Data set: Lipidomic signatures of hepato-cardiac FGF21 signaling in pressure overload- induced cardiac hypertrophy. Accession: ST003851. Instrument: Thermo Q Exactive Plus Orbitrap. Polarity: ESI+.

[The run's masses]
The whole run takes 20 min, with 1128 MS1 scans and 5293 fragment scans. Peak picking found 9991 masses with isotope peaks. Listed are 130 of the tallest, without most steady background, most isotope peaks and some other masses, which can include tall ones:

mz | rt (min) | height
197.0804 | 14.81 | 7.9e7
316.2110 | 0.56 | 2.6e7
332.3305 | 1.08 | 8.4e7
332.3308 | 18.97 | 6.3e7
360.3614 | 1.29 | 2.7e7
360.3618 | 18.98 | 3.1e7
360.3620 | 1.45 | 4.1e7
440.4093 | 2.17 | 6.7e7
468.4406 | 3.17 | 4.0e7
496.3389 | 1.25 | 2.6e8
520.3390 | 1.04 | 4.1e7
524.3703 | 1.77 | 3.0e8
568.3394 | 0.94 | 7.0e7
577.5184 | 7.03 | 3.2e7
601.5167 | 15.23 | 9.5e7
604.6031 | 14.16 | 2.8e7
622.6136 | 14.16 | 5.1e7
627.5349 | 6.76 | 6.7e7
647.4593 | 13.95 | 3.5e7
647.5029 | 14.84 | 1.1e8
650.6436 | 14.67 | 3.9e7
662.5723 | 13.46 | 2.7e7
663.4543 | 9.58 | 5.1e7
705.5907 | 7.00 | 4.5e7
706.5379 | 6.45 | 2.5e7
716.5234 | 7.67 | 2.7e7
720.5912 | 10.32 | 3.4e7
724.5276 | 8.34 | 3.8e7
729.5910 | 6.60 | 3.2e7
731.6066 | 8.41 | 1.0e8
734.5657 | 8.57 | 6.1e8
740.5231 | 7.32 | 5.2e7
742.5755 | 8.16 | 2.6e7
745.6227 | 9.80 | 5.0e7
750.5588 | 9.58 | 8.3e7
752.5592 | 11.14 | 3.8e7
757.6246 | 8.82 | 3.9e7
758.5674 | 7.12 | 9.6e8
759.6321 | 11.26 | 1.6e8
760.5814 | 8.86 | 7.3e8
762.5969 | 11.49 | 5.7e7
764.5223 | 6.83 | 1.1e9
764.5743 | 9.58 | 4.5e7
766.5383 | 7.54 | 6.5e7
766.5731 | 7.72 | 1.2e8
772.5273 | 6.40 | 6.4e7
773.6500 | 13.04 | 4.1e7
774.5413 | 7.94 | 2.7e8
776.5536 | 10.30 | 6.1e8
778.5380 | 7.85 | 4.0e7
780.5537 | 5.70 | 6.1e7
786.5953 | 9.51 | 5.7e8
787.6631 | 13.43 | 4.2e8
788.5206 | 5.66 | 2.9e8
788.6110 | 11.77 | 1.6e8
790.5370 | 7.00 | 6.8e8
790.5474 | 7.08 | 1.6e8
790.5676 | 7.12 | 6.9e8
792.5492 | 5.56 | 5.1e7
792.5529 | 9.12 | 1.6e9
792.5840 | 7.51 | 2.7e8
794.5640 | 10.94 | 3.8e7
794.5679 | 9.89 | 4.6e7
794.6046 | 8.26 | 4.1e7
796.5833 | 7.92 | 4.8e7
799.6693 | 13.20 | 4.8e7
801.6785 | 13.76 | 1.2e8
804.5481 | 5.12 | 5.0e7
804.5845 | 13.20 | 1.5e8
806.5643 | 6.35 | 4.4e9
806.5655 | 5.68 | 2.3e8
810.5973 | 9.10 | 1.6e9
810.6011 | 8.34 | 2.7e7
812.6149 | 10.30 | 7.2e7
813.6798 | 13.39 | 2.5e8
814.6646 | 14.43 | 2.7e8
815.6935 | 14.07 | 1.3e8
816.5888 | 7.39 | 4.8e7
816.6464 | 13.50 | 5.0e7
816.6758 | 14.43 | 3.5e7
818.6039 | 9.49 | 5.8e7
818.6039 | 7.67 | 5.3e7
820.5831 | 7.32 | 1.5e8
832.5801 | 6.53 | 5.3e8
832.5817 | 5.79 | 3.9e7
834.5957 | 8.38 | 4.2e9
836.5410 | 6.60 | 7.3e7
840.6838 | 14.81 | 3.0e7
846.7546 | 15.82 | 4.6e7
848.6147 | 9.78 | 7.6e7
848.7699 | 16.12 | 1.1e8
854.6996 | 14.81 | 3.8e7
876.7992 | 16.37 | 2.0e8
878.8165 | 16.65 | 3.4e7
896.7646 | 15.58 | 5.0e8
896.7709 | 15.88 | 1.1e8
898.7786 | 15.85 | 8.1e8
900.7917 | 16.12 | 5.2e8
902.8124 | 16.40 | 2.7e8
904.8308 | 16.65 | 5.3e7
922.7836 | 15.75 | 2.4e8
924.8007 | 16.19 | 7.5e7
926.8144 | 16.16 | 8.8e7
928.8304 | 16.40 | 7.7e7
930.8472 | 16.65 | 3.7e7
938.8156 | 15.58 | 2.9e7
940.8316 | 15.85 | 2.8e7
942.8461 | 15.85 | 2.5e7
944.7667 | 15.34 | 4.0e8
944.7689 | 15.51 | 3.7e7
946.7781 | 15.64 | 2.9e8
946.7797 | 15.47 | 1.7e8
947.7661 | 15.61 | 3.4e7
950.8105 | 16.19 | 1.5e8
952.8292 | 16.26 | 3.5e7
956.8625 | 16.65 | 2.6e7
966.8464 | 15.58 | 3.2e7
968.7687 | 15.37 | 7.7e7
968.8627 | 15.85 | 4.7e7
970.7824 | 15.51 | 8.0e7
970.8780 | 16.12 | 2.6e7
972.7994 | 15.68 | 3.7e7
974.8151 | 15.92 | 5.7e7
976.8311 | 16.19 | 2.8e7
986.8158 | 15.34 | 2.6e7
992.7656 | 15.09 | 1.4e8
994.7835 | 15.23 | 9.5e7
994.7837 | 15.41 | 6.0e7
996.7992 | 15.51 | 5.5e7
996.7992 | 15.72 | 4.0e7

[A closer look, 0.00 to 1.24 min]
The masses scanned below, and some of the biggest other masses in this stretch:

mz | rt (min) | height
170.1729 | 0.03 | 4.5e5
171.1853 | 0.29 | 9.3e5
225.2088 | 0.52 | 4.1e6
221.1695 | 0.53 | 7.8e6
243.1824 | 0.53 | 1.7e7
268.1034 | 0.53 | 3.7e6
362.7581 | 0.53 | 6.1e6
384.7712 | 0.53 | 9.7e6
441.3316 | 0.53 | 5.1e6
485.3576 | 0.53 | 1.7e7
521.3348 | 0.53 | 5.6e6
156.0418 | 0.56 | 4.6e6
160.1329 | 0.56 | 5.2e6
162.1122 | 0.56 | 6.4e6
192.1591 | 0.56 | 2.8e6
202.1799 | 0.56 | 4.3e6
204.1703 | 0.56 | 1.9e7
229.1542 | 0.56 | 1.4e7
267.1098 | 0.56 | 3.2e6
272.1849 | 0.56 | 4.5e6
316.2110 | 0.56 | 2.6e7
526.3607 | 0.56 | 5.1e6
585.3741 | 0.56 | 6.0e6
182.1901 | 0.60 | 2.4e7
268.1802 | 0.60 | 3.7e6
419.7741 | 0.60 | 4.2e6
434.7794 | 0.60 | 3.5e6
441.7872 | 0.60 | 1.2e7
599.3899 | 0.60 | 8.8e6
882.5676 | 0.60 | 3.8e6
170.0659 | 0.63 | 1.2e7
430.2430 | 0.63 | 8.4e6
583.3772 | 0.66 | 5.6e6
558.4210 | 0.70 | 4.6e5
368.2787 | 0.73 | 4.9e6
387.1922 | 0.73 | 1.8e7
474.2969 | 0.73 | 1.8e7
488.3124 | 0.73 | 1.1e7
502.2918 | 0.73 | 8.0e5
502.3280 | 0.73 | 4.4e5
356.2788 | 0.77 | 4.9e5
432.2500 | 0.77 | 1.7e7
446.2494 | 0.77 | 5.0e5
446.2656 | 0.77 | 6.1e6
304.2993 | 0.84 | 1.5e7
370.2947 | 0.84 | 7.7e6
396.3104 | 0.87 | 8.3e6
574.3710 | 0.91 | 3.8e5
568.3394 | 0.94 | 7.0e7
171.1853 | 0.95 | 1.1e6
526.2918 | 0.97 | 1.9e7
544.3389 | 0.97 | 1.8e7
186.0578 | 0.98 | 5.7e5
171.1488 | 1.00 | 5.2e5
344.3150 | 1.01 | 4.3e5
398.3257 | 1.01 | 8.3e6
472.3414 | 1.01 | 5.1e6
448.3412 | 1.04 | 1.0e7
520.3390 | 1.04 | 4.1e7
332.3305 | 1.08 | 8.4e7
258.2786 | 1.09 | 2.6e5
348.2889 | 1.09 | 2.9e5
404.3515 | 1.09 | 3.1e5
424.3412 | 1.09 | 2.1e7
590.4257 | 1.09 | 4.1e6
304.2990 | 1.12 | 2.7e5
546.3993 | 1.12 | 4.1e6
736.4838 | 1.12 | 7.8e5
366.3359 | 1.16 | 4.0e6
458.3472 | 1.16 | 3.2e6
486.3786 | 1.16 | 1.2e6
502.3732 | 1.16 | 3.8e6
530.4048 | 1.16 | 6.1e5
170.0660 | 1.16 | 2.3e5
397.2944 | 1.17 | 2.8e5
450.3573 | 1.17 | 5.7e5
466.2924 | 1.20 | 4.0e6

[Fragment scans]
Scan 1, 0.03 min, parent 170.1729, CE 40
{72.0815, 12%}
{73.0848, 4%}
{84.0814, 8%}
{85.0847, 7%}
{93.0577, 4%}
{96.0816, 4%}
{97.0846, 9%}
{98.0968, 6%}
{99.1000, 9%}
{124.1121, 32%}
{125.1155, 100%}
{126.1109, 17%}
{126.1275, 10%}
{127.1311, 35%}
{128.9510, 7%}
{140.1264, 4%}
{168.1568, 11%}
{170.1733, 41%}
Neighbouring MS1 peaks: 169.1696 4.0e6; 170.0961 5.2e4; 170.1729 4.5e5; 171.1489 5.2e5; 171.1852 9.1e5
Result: Composition C10H21N2+; not identified further. The selected precursor is its M+1 isotope peak.

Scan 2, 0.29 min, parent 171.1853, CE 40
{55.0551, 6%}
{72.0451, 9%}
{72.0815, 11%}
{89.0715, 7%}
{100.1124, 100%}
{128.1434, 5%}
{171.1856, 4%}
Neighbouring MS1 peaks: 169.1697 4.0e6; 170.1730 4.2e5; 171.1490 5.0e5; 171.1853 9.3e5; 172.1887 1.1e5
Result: Likely formula C10H22N2 ([M+H]+, ion C10H23N2+).
Assigned peaks:
- 55.0551 C4H7+
- 72.0815 C4H10N+ loss of C6H13N
- 100.1124 C6H14N+ loss of C4H9N
- 128.1434 C8H18N+ loss of C2H5N
- 171.1856 C10H23N2+ (precursor)

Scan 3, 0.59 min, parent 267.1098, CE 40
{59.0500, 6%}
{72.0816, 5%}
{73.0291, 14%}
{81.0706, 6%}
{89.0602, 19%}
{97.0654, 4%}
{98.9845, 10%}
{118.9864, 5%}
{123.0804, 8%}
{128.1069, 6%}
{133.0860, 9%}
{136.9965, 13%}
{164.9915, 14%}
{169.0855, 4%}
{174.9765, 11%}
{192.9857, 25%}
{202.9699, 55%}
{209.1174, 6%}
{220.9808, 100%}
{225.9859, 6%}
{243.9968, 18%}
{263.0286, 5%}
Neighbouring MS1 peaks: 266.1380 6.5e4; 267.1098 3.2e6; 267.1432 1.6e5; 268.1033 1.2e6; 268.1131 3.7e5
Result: Ion formula probably C11H20KN2O3+. This ion alone may not settle the call. Much of the strong signal is not assigned to this ion.

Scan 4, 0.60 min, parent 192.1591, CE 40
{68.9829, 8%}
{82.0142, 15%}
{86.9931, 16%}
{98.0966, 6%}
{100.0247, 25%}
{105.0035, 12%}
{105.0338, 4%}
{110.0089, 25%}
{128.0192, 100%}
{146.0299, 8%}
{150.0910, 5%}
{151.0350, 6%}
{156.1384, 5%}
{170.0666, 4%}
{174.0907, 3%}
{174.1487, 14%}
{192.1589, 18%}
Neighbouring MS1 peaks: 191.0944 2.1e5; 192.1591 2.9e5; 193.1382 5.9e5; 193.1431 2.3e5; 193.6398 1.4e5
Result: Composition C9H22NO3+; not identified further. Much of the strong signal is not assigned to this ion. The spectrum may be mixed.

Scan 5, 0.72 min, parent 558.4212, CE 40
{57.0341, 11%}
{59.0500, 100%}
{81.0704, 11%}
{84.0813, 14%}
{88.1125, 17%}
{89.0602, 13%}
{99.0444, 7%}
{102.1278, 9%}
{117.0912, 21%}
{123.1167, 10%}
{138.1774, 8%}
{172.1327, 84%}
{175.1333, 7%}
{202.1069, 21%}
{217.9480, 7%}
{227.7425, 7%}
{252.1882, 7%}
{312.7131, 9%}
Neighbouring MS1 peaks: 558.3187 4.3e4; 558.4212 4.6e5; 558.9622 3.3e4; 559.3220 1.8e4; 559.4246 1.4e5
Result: Ion formula probably C27H60NO10+.
Assigned peaks:
- 57.0341 C3H5O+
- 59.0500 C3H7O+
- 81.0704 C6H9+
- 89.0602 C4H9O2+
- 99.0444 C5H7O2+
- 117.0912 C6H13O2+
- 123.1167 C9H15+
- 172.1327 C9H18NO2+
- 175.1333 C9H19O3+
- 202.1069 C9H16NO4+

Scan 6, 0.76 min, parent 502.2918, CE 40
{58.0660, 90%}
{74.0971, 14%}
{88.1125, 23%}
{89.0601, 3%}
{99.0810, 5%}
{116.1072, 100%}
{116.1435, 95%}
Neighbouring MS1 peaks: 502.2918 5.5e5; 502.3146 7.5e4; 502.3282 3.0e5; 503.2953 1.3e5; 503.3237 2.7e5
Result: Tentative formulas, best first: C25H45NO7P+, score 0.72; C27H40N3O6+, score 0.13. The first would be C25H44NO7P as [M+H]+. Assuming C25H45NO7P+: fragments: 116.1435 C7H18N+, 116.1072 C6H14NO+, 99.0810 C6H11O+, 88.1125 C5H14N+, 74.0971 C4H12N+, 58.0660 C3H8N+. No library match.

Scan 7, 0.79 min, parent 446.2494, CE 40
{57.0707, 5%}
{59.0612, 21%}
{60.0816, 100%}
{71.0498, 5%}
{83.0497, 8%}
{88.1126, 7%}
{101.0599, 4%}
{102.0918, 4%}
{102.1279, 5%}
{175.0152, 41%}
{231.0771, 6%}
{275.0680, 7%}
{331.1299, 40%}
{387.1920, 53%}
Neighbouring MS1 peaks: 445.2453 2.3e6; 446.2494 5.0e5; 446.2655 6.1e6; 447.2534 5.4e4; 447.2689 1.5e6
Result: Low-mass fragments fit 88.1126 C5H14N+, 83.0497 C5H7O+, 71.0498 C4H7O+, 60.0816 C3H10N+, 59.0612 C2H7N2+. Formula: undetermined. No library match. The spectrum may be mixed.

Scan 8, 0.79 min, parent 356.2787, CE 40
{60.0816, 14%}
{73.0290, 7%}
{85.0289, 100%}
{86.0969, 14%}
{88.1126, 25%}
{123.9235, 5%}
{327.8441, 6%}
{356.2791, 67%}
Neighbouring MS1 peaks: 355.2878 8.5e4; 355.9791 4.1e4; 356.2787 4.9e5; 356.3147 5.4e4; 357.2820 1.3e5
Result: Probably CAR 13:1, C20H38NO4, as [M]+.
Assigned peaks:
- 60.0816 C3H10N+
- 73.0290 C3H5O2+
- 85.0289 C4H5O2+
- 86.0969 C5H12N+
- 88.1126 C5H14N+
- 356.2791 C20H38NO4+ (precursor)

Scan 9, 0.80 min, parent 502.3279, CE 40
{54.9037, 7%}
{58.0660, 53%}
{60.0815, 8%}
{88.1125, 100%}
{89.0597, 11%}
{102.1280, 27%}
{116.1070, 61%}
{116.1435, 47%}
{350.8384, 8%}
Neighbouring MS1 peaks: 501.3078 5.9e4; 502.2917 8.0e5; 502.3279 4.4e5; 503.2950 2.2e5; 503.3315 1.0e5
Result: Ion formula probably C26H49NO6P+. This ion alone may not settle the call. The spectrum may be mixed.
Assigned peaks:
- 58.0660 C3H8N+
- 60.0815 C3H10N+
- 88.1125 C5H14N+
- 102.1280 C6H16N+
- 116.1070 C6H14NO+
- 116.1435 C7H18N+

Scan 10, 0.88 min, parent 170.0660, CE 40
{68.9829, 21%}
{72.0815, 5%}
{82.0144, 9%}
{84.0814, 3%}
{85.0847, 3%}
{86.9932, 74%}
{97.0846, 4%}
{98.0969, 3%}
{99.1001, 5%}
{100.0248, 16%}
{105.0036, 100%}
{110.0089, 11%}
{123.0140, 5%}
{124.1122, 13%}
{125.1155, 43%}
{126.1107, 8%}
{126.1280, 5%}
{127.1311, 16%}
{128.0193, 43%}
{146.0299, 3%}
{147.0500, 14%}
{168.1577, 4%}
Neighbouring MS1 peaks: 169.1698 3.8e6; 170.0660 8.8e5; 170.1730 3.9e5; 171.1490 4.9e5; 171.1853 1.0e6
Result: Probably not a sample metabolite as such: magnesium adduct ion, MgC6H12NO3+.

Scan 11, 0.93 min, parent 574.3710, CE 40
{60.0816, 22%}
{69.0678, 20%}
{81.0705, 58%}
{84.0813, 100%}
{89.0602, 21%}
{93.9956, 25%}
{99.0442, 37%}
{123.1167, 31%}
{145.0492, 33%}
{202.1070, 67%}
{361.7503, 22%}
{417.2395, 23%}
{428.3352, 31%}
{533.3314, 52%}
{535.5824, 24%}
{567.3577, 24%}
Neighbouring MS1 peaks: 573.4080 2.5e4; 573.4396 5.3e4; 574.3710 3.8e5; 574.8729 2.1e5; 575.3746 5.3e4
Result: Low-mass fragments fit 123.1167 C9H15+, 89.0602 C4H9O2+, 84.0813 C5H10N+, 81.0705 C6H9+, 60.0816 C3H10N+. Tentative formulas, best first: C31H53NNaO7+, score 0.16. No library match.

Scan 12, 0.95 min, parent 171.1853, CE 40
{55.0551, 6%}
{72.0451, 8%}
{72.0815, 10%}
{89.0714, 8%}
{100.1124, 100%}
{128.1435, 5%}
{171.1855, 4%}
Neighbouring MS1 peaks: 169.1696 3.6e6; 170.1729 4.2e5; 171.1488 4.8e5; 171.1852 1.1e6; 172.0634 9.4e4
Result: Likely formula C10H22N2 ([M+H]+, ion C10H23N2+).
Assigned peaks:
- 55.0551 C4H7+
- 72.0815 C4H10N+ loss of C6H13N
- 100.1124 C6H14N+ loss of C4H9N
- 128.1435 C8H18N+ loss of C2H5N
- 171.1855 C10H23N2+ (precursor)

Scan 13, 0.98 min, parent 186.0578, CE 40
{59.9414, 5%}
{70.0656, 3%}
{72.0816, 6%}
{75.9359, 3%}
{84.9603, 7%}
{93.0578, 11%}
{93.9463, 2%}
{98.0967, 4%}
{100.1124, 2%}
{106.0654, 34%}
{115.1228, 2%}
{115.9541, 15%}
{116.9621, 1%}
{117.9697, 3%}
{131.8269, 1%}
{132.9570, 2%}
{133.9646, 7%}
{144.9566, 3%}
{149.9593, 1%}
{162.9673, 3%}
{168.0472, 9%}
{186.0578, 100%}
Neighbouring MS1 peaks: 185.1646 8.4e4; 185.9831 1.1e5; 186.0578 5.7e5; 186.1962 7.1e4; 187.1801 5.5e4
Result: Ion formula probably C8H12NO2S+. This spectrum alone may not be enough to confirm it.
Assigned peaks:
- 70.0656 C4H8N+
- 72.0816 C4H10N+
- 93.0578 C6H7N+•
- 98.0967 C6H12N+ loss of C2O2S
- 106.0654 C7H8N+ loss of CH4O2S
- 186.0578 C8H12NO2S+ (precursor)

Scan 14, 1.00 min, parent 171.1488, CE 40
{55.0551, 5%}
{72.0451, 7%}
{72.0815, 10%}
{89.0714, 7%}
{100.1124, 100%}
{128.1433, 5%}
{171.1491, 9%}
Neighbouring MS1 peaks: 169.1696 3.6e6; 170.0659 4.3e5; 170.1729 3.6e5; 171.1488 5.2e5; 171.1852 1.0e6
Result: Likely formula C9H18N2O ([M+H]+, ion C9H19N2O+). The spectrum may be mixed.
Assigned peaks:
- 55.0551 C4H7+
- 72.0451 C3H6NO+ loss of C6H13N
- 72.0815 C4H10N+ loss of C5H9NO
- 89.0714 C3H9N2O+ loss of C6H10
- 100.1124 C6H14N+ loss of C3H5NO
- 128.1433 C8H18N+ loss of HNCO
- 171.1491 C9H19N2O+ (precursor)
Possible structures for C9H18N2O [M+H]+ (probability):
- 2-amino-N-cyclohexylpropanamide, CC(N)C(=O)NC1CCCCC1 0.21
- something else 0.79

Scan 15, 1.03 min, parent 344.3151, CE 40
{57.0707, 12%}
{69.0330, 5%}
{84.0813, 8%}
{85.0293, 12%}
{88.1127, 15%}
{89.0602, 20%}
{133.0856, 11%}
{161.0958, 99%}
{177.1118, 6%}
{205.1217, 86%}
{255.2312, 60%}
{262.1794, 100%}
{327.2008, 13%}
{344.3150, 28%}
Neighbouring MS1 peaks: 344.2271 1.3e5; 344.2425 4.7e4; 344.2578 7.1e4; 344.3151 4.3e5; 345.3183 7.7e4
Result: Ion formula probably C20H42NO3+.

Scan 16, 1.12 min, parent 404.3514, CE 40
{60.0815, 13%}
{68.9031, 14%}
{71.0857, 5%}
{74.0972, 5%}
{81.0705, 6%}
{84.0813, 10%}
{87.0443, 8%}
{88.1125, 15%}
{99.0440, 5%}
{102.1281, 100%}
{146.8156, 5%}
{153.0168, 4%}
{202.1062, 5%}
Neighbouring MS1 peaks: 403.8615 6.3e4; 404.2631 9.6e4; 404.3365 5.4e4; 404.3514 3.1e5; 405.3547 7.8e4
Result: Ion formula probably C26H46NO2+. The spectrum may be mixed.
Assigned peaks:
- 60.0815 C3H10N+
- 71.0857 C5H11+
- 74.0972 C4H12N+
- 81.0705 C6H9+
- 84.0813 C5H10N+
- 87.0443 C4H7O2+
- 88.1125 C5H14N+
- 99.0440 C5H7O2+
- 102.1281 C6H16N+

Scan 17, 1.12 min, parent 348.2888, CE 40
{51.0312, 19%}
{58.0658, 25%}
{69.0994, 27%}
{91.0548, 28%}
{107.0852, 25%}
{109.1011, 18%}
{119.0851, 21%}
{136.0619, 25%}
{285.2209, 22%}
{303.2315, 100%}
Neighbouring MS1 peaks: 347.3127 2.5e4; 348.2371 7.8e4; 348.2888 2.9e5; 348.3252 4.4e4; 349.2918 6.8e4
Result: Ion formula probably C22H38NO2+. May be an in-source fragment.
Assigned peaks:
- 58.0658 C3H8N+
- 91.0548 C7H7+
- 107.0852 C8H11+
- 109.1011 C8H13+
- 119.0851 C9H11+
- 285.2209 C20H29O+
- 303.2315 C20H31O2+ loss of C2H7N

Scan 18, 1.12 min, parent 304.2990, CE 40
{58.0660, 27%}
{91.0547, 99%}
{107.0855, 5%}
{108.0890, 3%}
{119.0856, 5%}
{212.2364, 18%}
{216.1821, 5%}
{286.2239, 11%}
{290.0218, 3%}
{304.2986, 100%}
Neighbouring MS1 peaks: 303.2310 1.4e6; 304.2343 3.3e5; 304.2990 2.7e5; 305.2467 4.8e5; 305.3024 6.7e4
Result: Tentative formulas, best first: C21H38N+, score 0.69. Assuming C21H38N+: fragment formulas: 119.0856 C9H11+, 107.0855 C8H11+, 91.0547 C7H7+, 58.0660 C3H8N+. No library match. The spectrum may be mixed.

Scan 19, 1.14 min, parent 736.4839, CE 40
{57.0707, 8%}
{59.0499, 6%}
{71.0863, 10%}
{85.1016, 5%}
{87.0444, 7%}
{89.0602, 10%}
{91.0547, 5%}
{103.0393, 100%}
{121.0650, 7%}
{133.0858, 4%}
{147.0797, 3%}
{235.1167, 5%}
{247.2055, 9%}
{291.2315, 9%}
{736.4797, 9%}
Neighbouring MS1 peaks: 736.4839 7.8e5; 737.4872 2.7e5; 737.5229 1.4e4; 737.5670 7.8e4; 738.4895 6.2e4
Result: Likely formula C37H66O13 ([M+NH4]+, ion C37H70NO13+).
Assigned peaks:
- 57.0707 C4H9+
- 59.0499 C3H7O+
- 71.0863 C5H11+
- 85.1016 C6H13+
- 87.0444 C4H7O2+
- 89.0602 C4H9O2+
- 91.0547 C7H7+
- 103.0393 C4H7O3+
- 121.0650 C8H9O+
- 247.2055 C17H27O+
- 291.2315 C19H31O2+
- 736.4797 C37H70NO13+ (precursor)
Possible structures for C37H66O13 [M+NH4]+ (probability):
- CCCCCCCCCc1ccc(OCCOCCOCCOCCOCCOCCOCCOCCOCCOCCOCC(=O)O)cc1 0.45
- CCC(C)CCC(CC)c1ccc(OCCOCCOCCOCCOCCOCCOCCOCCOCCOCCOCC(=O)O)cc1 0.07
- something else 0.48

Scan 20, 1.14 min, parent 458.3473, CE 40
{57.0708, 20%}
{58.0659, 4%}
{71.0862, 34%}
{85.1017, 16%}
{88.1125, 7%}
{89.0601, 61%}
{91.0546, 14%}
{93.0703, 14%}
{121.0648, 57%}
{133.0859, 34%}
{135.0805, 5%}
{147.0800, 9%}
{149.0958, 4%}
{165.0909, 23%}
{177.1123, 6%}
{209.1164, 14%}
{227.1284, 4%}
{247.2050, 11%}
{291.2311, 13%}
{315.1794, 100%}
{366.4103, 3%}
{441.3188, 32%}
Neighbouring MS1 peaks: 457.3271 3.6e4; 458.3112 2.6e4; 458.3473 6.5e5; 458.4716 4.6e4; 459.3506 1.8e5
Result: Composition C25H48NO6+; not identified further.
Assigned peaks:
- 57.0708 C4H9+
- 71.0862 C5H11+
- 85.1017 C6H13+
- 91.0546 C7H7+
- 93.0703 C7H9+
- 121.0648 C8H9O+
- 135.0805 C9H11O+
- 147.0800 C10H11O+
- 149.0958 C10H13O+
- 165.0909 C10H13O2+
- 247.2050 C17H27O+
- 315.1794 C16H27O6+

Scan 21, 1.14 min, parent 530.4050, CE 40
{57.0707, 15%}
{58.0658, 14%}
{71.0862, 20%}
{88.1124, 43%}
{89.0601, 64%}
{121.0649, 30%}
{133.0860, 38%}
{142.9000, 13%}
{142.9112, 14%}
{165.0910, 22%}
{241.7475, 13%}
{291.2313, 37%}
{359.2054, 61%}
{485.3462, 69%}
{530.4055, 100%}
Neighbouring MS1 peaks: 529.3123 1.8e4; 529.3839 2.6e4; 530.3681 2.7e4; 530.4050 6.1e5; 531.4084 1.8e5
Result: Composition C29H56NO7+; not identified further.
Assigned peaks:
- 57.0707 C4H9+
- 71.0862 C5H11+
- 121.0649 C8H9O+
- 165.0910 C10H13O2+
- 291.2313 C19H31O2+
- 359.2054 C18H31O7+
- 485.3462 C27H49O7+ loss of C2H7N
- 530.4055 C29H56NO7+ (precursor)

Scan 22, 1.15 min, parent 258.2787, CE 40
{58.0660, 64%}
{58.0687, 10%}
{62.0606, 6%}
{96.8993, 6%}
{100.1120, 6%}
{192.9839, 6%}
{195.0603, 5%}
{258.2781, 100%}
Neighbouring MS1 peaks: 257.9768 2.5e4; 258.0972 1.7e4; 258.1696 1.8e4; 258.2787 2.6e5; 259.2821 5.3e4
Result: Ion formula probably C16H36NO+.
Assigned peaks:
- 58.0660 C3H8N+
- 62.0606 C2H8NO+
- 100.1120 C6H14N+
- 258.2781 C16H36NO+ (precursor)

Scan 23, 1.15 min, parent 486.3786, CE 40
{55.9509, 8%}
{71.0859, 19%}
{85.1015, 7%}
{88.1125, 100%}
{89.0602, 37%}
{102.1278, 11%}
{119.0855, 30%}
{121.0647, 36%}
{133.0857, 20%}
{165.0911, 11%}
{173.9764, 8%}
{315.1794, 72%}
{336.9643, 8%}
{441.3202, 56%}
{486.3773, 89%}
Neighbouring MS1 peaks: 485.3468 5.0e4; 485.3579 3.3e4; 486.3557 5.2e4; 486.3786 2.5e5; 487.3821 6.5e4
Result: Ion formula probably C27H52NO6+.
Assigned peaks:
- 71.0859 C5H11+
- 85.1015 C6H13+
- 119.0855 C9H11+
- 121.0647 C8H9O+
- 165.0911 C10H13O2+
- 315.1794 C16H27O6+
- 441.3202 C25H45O6+ loss of C2H7N
- 486.3773 C27H52NO6+ (precursor)

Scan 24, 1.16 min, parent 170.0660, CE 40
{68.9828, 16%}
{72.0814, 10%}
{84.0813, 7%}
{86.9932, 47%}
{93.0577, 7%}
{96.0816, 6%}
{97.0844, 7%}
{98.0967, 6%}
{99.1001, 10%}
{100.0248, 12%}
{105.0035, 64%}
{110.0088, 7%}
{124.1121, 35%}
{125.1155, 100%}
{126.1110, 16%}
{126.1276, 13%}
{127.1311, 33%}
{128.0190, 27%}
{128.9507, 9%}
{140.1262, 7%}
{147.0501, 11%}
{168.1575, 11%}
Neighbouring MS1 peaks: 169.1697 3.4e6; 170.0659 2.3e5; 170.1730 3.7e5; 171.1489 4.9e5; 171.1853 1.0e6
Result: Probably not a sample metabolite as such: magnesium adduct ion, MgC6H12NO3+. The spectrum may be mixed.

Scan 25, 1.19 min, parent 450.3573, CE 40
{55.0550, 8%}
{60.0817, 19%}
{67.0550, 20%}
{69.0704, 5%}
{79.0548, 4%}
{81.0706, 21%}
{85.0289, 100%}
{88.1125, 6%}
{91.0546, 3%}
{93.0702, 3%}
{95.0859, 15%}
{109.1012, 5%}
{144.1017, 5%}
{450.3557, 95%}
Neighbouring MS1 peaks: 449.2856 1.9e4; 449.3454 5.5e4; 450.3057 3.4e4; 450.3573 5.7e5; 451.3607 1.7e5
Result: [M+H]+ of CAR 20:3, C27H47NO4 (rule-based lipid annotation).
Assigned peaks:
- 55.0550 C4H7+
- 60.0817 C3H10N+
- 67.0550 C5H7+
- 69.0704 C5H9+
- 79.0548 C6H7+
- 81.0706 C6H9+
- 85.0289 C4H5O2+
- 88.1125 C5H14N+
- 95.0859 C7H11+
- 109.1012 C8H13+
- 144.1017 C7H14NO2+
- 450.3557 C27H48NO4+ (precursor)

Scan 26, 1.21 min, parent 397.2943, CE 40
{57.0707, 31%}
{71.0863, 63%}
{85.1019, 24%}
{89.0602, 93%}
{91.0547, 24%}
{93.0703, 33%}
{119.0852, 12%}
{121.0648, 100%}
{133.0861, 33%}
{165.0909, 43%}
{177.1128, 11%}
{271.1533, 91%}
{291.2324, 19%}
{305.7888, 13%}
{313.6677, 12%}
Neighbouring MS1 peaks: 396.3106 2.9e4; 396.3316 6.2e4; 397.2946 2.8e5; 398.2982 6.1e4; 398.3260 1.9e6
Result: Composition C23H41O5+; not identified further.
Assigned peaks:
- 57.0707 C4H9+
- 71.0863 C5H11+
- 85.1019 C6H13+
- 91.0547 C7H7+
- 93.0703 C7H9+
- 119.0852 C9H11+
- 121.0648 C8H9O+
- 165.0909 C10H13O2+
- 271.1533 C14H23O5+
- 291.2324 C19H31O2+

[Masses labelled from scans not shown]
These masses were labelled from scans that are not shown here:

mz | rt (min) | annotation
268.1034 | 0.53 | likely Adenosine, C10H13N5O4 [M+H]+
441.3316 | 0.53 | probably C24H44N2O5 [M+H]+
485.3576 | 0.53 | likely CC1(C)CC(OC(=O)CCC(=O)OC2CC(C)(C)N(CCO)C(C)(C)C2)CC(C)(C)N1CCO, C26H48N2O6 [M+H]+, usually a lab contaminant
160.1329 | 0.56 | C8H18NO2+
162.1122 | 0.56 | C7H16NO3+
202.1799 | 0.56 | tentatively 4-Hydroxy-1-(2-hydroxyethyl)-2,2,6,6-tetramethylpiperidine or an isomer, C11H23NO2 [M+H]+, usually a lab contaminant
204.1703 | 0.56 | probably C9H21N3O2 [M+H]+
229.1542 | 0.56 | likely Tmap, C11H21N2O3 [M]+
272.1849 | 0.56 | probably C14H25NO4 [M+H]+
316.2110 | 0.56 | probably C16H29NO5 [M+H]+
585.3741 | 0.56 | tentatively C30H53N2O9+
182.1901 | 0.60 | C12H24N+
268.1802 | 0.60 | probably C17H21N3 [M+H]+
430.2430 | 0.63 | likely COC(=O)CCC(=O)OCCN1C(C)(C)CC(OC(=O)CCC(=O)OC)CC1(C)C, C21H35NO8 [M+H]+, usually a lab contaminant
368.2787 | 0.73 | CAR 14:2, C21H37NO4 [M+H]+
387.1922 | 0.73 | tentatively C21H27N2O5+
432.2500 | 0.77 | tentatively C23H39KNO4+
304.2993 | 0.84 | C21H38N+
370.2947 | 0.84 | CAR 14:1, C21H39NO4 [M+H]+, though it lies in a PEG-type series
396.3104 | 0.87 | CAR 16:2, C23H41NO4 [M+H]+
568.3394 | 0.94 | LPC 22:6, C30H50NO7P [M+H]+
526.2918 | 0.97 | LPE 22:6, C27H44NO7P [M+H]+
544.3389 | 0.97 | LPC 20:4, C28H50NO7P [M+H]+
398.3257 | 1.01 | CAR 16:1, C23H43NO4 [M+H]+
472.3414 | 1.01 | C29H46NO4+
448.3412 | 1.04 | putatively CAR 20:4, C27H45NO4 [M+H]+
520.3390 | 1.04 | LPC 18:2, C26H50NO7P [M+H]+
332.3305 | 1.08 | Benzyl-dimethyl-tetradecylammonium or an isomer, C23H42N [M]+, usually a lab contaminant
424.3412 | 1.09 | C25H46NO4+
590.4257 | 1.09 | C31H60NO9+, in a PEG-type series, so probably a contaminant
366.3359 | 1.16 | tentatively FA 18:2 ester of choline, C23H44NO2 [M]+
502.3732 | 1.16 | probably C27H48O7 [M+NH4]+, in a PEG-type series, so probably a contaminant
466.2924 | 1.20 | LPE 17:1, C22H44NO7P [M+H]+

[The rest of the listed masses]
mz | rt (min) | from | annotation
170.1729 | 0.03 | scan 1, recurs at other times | perhaps an isotope peak of C10H21N2+ (perhaps background, or a peak's tail)
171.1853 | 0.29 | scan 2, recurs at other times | probably C10H22N2 [M+H]+ (perhaps background, or a peak's tail)
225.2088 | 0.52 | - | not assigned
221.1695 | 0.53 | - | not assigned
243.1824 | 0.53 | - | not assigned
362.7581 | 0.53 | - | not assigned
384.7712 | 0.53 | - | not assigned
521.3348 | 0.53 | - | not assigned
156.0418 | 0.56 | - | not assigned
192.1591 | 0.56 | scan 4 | probably C9H22NO3+ (the spectrum may be mixed)
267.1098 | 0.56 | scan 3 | tentatively C11H20KN2O3+ (the spectrum may be mixed)
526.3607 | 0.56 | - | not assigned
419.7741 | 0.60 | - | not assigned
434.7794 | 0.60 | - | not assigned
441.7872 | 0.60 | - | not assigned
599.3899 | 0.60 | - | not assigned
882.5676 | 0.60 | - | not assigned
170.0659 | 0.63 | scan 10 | probably a magnesium adduct ion
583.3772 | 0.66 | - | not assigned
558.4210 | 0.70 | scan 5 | tentatively C27H60NO10+
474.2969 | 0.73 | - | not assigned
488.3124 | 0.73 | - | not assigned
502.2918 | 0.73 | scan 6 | not assigned
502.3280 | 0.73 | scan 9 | tentatively C26H49NO6P+ (the spectrum may be mixed)
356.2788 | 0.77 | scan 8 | likely CAR 13:1, C20H38NO4 [M]+
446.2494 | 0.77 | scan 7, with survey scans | probably an isotope peak of 445.2454
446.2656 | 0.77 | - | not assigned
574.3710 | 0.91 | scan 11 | not assigned
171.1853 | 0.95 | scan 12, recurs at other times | probably C10H22N2 [M+H]+ (perhaps background, or a peak's tail)
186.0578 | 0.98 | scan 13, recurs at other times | tentatively C8H12NO2S+ (perhaps background, or a peak's tail)
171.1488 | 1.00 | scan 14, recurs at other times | probably C9H18N2O [M+H]+ (the spectrum may be mixed) (perhaps background, or a peak's tail)
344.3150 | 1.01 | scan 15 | tentatively C20H42NO3+
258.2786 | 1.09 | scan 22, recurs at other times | tentatively C16H36NO+ (perhaps background, or a peak's tail)
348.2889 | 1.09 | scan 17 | tentatively C22H38NO2+
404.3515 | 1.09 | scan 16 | tentatively C26H46NO2+ (the spectrum may be mixed)
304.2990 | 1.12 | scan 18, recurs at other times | not assigned (perhaps background, or a peak's tail)
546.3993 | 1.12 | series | probably an ethoxylated polymer, one of a series 44.026 Da apart in neutral mass
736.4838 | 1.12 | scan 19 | probably C37H66O13 [M+NH4]+
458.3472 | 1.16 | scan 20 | C25H48NO6+, in a PEG-type series, so probably a contaminant
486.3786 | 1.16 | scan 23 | tentatively C27H52NO6+
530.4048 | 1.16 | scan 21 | C29H56NO7+
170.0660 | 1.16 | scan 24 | probably a magnesium adduct ion
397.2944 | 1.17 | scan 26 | C23H41O5+
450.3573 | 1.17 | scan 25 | CAR 20:3, C27H47NO4 [M+H]+